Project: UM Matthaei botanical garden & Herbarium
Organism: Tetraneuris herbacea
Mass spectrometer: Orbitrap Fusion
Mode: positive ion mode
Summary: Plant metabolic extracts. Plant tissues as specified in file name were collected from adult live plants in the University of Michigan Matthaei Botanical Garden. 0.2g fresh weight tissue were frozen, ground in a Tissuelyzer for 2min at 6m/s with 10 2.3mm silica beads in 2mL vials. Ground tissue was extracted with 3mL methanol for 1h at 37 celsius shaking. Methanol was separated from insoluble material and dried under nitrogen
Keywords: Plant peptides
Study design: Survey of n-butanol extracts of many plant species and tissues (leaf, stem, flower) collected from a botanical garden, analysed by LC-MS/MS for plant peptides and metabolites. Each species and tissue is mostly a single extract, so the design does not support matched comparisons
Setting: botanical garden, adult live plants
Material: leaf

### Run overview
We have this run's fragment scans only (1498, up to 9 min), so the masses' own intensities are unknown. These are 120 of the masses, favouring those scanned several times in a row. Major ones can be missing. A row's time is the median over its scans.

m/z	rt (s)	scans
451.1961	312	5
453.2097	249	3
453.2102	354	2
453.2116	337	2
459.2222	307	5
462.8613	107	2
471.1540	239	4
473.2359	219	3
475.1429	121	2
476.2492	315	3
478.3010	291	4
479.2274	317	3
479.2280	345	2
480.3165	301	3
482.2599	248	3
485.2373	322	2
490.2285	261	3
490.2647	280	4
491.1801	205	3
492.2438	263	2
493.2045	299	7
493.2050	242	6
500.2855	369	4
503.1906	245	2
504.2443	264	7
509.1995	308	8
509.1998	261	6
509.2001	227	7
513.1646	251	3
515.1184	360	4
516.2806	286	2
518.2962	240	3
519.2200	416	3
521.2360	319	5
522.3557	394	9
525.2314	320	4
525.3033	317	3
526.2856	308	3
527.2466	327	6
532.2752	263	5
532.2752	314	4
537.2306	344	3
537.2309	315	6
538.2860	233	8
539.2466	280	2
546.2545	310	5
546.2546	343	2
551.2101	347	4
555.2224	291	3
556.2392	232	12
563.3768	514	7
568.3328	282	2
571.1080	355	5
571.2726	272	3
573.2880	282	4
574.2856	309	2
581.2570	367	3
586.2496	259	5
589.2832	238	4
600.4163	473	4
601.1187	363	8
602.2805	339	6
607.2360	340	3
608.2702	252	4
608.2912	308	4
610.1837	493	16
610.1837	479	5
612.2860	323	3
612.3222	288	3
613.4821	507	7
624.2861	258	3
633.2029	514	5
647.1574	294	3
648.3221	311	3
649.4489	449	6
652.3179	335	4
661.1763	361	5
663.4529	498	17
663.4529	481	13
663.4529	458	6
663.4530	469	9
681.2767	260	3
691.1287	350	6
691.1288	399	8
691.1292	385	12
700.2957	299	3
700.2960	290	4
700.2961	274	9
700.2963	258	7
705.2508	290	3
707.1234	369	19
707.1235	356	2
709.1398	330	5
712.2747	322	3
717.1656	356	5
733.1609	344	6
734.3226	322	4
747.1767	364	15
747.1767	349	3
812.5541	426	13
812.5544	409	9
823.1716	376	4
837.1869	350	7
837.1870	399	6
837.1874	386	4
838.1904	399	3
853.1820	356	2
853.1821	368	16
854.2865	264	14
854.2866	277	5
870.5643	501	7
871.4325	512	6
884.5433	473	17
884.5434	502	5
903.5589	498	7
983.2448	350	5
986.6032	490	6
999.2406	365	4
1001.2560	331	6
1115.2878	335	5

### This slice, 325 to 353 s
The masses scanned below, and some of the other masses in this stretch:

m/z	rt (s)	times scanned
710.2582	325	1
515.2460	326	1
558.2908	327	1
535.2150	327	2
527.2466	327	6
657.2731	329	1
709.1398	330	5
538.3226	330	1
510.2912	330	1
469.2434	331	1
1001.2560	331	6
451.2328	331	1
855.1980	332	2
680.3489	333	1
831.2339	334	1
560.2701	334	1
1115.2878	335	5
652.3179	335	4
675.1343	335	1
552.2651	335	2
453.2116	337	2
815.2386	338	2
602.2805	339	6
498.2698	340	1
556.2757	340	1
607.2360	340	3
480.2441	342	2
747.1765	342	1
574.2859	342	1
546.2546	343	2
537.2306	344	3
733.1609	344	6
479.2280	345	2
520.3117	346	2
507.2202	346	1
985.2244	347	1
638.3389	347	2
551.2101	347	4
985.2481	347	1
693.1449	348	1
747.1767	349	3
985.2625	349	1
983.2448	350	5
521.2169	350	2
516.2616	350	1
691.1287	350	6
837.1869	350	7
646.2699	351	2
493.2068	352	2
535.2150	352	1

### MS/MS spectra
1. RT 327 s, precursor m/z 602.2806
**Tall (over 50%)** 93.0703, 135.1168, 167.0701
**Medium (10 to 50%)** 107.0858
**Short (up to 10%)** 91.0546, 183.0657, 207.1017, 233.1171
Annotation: Assigned product ions: 167.0701 C9H11O3+, 135.1168 C10H15+, 107.0858 C8H11+, 93.0703 C7H9+. C28H44NO13+; most likely C28H40O13 as [M+NH4]+. No structure assigned. Confidence 0.93. Class: Prenol lipids.

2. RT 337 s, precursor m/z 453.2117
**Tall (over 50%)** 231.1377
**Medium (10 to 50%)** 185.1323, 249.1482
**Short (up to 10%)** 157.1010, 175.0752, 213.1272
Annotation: Fragment formulas: 249.1482 C15H21O3+, 231.1377 C15H19O2+, 213.1272 C15H17O+, 185.1323 C14H17+. Composition C23H33O9+; not identified further. Confidence 0.97.

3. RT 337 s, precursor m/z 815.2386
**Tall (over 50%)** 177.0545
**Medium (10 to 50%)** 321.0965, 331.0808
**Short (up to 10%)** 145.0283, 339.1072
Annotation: Fragments: 339.1072 C16H19O8+, 331.0808 C17H15O7+, 321.0965 C16H17O7+, 177.0545 C10H9O3+. Composition C39H43O19+; not identified further. Confidence 1.00. Class: Flavonoids.

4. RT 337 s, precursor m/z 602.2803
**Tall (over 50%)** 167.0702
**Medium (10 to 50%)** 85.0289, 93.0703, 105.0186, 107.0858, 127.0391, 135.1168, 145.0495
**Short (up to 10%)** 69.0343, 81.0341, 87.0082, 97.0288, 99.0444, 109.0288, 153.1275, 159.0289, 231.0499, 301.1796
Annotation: Fragment formulas: 167.0702 C9H11O3+, 135.1168 C10H15+. C28H44NO13+; most likely C28H40O13 as [M+NH4]+. No structure assigned. Confidence 0.94. Class: Prenol lipids.

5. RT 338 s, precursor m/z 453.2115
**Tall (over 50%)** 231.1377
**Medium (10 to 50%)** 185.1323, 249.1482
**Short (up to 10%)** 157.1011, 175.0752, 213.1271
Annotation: Assigned product ions: 249.1482 C15H21O3+, 231.1377 C15H19O2+, 185.1323 C14H17+. Composition C23H33O9+; not identified further. Confidence 0.97.

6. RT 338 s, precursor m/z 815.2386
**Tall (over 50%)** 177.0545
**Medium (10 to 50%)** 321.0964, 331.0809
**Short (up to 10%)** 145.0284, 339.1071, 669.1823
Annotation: Assigned product ions: 339.1071 C16H19O8+, 331.0809 C17H15O7+, 321.0964 C16H17O7+, 177.0545 C10H9O3+. C39H43O19+; most likely C39H42O19 as [M+H]+. No structure assigned. Confidence 0.99. Class: Flavonoids.

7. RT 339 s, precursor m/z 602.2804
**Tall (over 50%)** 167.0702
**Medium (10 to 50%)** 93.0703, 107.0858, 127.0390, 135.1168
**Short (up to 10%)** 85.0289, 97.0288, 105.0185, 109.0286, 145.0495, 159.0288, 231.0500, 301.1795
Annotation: Fragment formulas: 167.0702 C9H11O3+, 135.1168 C10H15+, 107.0858 C8H11+. C28H44NO13+; most likely C28H40O13 as [M+NH4]+. No structure assigned. Confidence 0.95. Class: Prenol lipids.

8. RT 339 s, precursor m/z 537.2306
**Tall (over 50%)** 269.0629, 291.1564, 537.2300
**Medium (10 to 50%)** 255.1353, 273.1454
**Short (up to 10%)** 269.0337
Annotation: Fragments: 291.1564 C15H24NaO4+, 273.1454 C15H22NaO3+, 269.0629 C10H14NaO7+, 255.1353 C15H20NaO2+. C25H38NaO11+; most likely C25H38O11 as [M+Na]+. No structure assigned. Confidence 0.99.

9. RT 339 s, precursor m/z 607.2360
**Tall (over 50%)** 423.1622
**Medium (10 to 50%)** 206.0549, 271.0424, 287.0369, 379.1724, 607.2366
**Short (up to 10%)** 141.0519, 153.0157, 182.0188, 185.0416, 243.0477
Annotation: This mass peaks at the same time as that of scan 1, and together they fit one molecule, C28H40O13, as [M+NH4]+ there and [M+Na]+ here. The ion is then C28H40NaO13+.

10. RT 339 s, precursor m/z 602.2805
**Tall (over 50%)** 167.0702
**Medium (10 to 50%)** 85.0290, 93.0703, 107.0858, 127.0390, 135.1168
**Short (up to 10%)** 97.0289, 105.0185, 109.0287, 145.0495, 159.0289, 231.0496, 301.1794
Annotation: Fragment formulas: 167.0702 C9H11O3+, 135.1168 C10H15+, 107.0858 C8H11+. C28H44NO13+; most likely C28H40O13 as [M+NH4]+. No structure assigned. Confidence 0.95.

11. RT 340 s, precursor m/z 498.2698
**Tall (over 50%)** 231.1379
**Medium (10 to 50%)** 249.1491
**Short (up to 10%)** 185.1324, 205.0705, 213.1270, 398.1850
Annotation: Peaks explained: 249.1491 C15H21O3+, 231.1379 C15H19O2+. Best ion formula, uncertain: C25H40NO9+. Confidence 0.78.

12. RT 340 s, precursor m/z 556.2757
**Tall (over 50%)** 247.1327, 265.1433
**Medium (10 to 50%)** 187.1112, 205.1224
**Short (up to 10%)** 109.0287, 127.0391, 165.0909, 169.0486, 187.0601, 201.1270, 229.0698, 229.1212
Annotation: Fragments: 265.1433 C15H21O4+, 247.1327 C15H19O3+. Best ion formula, uncertain: C27H42NO11+. Confidence 0.81. Class: Prenol lipids.

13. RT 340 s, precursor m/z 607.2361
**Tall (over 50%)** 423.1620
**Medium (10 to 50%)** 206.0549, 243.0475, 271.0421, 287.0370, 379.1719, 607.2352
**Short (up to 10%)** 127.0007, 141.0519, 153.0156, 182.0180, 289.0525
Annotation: This mass peaks at the same time as that of scan 1, and the two masses fit one molecule, C28H40O13, as [M+NH4]+ there and [M+Na]+ here. So this ion is probably C28H40NaO13+.

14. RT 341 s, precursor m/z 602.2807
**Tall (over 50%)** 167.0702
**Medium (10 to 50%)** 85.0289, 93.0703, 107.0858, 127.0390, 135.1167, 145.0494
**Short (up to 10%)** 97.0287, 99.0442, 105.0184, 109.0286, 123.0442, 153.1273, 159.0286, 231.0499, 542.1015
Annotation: Peaks explained: 167.0702 C9H11O3+, 135.1167 C10H15+, 127.0390 C6H7O3+, 107.0858 C8H11+. C28H44NO13+; most likely C28H40O13 as [M+NH4]+. No structure assigned. Confidence 0.94. Class: Prenol lipids.

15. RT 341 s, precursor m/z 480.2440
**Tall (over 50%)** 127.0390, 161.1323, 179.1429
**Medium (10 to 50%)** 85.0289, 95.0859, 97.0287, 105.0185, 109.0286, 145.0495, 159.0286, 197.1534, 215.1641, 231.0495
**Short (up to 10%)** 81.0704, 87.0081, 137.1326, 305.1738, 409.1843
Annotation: Assigned product ions: 197.1534 C12H21O2+, 179.1429 C12H19O+, 161.1323 C12H17+, 127.0390 C6H7O3+. C21H38NO11+; most likely C21H34O11 as [M+NH4]+. No structure assigned. Confidence 0.99.

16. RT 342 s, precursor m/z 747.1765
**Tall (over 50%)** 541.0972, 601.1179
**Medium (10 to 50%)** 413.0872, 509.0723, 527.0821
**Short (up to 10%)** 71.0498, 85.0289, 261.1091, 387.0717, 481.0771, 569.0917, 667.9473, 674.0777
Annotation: C34H35O19+; most likely C34H34O19 as [M+H]+. No structure assigned. Confidence 0.80.

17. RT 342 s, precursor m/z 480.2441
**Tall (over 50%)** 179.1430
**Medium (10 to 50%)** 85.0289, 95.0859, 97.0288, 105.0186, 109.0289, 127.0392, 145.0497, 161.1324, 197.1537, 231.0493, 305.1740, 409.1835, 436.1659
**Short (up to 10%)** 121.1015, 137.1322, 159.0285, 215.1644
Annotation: Fragment formulas: 197.1537 C12H21O2+, 179.1430 C12H19O+. C21H38NO11+; most likely C21H34O11 as [M+NH4]+. No structure assigned. Confidence 0.98.

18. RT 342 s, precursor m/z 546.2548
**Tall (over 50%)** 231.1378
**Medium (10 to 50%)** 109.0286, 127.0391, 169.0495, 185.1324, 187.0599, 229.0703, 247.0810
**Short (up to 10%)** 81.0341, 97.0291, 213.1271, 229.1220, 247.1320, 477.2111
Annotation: Peaks explained: 231.1378 C15H19O2+, 187.0599 C8H11O5+, 127.0391 C6H7O3+, 109.0286 C6H5O2+. C25H40NO12+; most likely C25H36O12 as [M+NH4]+. No structure assigned. Confidence 1.00. Class: Prenol lipids.

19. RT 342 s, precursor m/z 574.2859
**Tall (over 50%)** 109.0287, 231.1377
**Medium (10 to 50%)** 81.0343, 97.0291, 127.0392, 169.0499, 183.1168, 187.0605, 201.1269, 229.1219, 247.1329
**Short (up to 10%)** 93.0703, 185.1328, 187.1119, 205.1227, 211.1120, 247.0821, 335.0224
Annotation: Fragment formulas: 247.1329 C15H19O3+, 231.1377 C15H19O2+, 229.1219 C15H17O2+, 187.0605 C8H11O5+, 127.0392 C6H7O3+, 109.0287 C6H5O2+. C27H44NO12+; most likely C27H40O12 as [M+NH4]+. No structure assigned. Confidence 0.98.

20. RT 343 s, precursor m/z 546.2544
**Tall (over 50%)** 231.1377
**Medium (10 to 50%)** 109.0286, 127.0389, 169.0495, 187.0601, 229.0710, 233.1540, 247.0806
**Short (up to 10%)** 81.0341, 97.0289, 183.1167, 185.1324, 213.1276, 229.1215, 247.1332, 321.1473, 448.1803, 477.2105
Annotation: Assigned ions: 231.1377 C15H19O2+, 109.0286 C6H5O2+. C25H40NO12+; most likely C25H36O12 as [M+NH4]+. No structure assigned. Confidence 0.98.

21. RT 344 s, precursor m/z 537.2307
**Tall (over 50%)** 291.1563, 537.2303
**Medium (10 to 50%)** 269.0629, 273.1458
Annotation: Fragments: 291.1563 C15H24NaO4+, 273.1458 C15H22NaO3+, 269.0629 C10H14NaO7+. C25H38NaO11+; most likely C25H38O11 as [M+Na]+. No structure assigned. Confidence 0.99.

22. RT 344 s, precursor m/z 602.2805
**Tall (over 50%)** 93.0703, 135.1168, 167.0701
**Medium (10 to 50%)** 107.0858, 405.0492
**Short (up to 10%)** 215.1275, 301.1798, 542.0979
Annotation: Fragments: 167.0701 C9H11O3+, 135.1168 C10H15+. C28H44NO13+; most likely C28H40O13 as [M+NH4]+. No structure assigned. Confidence 0.93. Class: Prenol lipids.

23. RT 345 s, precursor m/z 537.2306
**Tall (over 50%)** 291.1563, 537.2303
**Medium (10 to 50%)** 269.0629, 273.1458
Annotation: Assigned product ions: 291.1563 C15H24NaO4+, 273.1458 C15H22NaO3+, 269.0629 C10H14NaO7+. C25H38NaO11+; most likely C25H38O11 as [M+Na]+. No structure assigned. Confidence 0.99.

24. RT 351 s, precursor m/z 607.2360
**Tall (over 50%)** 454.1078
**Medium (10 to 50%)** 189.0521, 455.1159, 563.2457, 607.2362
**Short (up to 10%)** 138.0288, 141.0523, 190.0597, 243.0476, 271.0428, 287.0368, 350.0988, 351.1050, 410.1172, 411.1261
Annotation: This mass peaks at the same time as that of scan 1, and the two masses fit one molecule, C28H40O13, as [M+NH4]+ there and [M+Na]+ here. The ion is then C28H40NaO13+.
Candidates for C28H40O13 [M+Na]+, with the chance of each:
- COc1cc(CC(CO)C(COC2OC(CO)C(O)C(O)C2O)Cc2cc(OC)c(O)c(OC)c2)cc(OC)c1O (0.14)
- none of these (0.86)

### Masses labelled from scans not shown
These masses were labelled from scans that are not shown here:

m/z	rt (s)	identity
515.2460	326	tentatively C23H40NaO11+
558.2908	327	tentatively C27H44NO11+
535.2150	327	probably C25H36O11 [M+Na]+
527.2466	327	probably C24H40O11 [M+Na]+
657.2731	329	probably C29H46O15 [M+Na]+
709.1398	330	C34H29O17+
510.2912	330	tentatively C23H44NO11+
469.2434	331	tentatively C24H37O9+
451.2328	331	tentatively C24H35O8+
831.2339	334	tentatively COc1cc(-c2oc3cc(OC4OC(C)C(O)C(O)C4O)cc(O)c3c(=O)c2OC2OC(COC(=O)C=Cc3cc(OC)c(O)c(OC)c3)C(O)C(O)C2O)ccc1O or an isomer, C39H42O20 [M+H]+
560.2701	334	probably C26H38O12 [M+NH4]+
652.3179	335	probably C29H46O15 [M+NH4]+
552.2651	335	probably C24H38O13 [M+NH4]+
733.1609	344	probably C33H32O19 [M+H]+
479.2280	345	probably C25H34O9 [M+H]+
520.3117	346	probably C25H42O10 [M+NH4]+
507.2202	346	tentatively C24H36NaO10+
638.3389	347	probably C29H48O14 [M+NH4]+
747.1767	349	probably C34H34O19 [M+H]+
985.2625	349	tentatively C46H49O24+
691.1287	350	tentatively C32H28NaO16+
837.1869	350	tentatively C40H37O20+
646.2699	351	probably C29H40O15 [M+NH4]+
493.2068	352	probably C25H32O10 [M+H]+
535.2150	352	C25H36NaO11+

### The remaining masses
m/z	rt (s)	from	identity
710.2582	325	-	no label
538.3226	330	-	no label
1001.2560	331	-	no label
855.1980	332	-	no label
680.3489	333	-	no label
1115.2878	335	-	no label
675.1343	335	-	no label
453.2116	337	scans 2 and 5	C23H33O9+
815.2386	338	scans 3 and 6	probably C39H42O19 [M+H]+
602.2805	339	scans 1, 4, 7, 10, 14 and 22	probably C28H40O13 [M+NH4]+
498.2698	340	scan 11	tentatively C25H40NO9+
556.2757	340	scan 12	tentatively C27H42NO11+
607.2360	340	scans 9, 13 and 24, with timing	probably [M+Na]+ of the molecule that gives 602.2805 (C28H40O13)
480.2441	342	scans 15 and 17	probably C21H34O11 [M+NH4]+
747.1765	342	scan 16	probably C34H34O19 [M+H]+
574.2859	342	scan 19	probably C27H40O12 [M+NH4]+
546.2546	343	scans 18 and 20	probably C25H36O12 [M+NH4]+
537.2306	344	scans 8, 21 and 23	probably C25H38O11 [M+Na]+
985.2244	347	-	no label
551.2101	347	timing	probably [M+Na]+ of the molecule that gives 546.2546 (C25H36O12)
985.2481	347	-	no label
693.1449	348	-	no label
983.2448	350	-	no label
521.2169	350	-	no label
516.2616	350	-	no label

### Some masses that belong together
- At 339 s, 2 masses probably come from one molecule, C28H40O13: 602.2805 [M+NH4]+ and 607.2360 [M+Na]+.
- At 343 s, 2 masses probably come from one molecule, C25H36O12: 546.2546 [M+NH4]+ and 551.2101 [M+Na]+.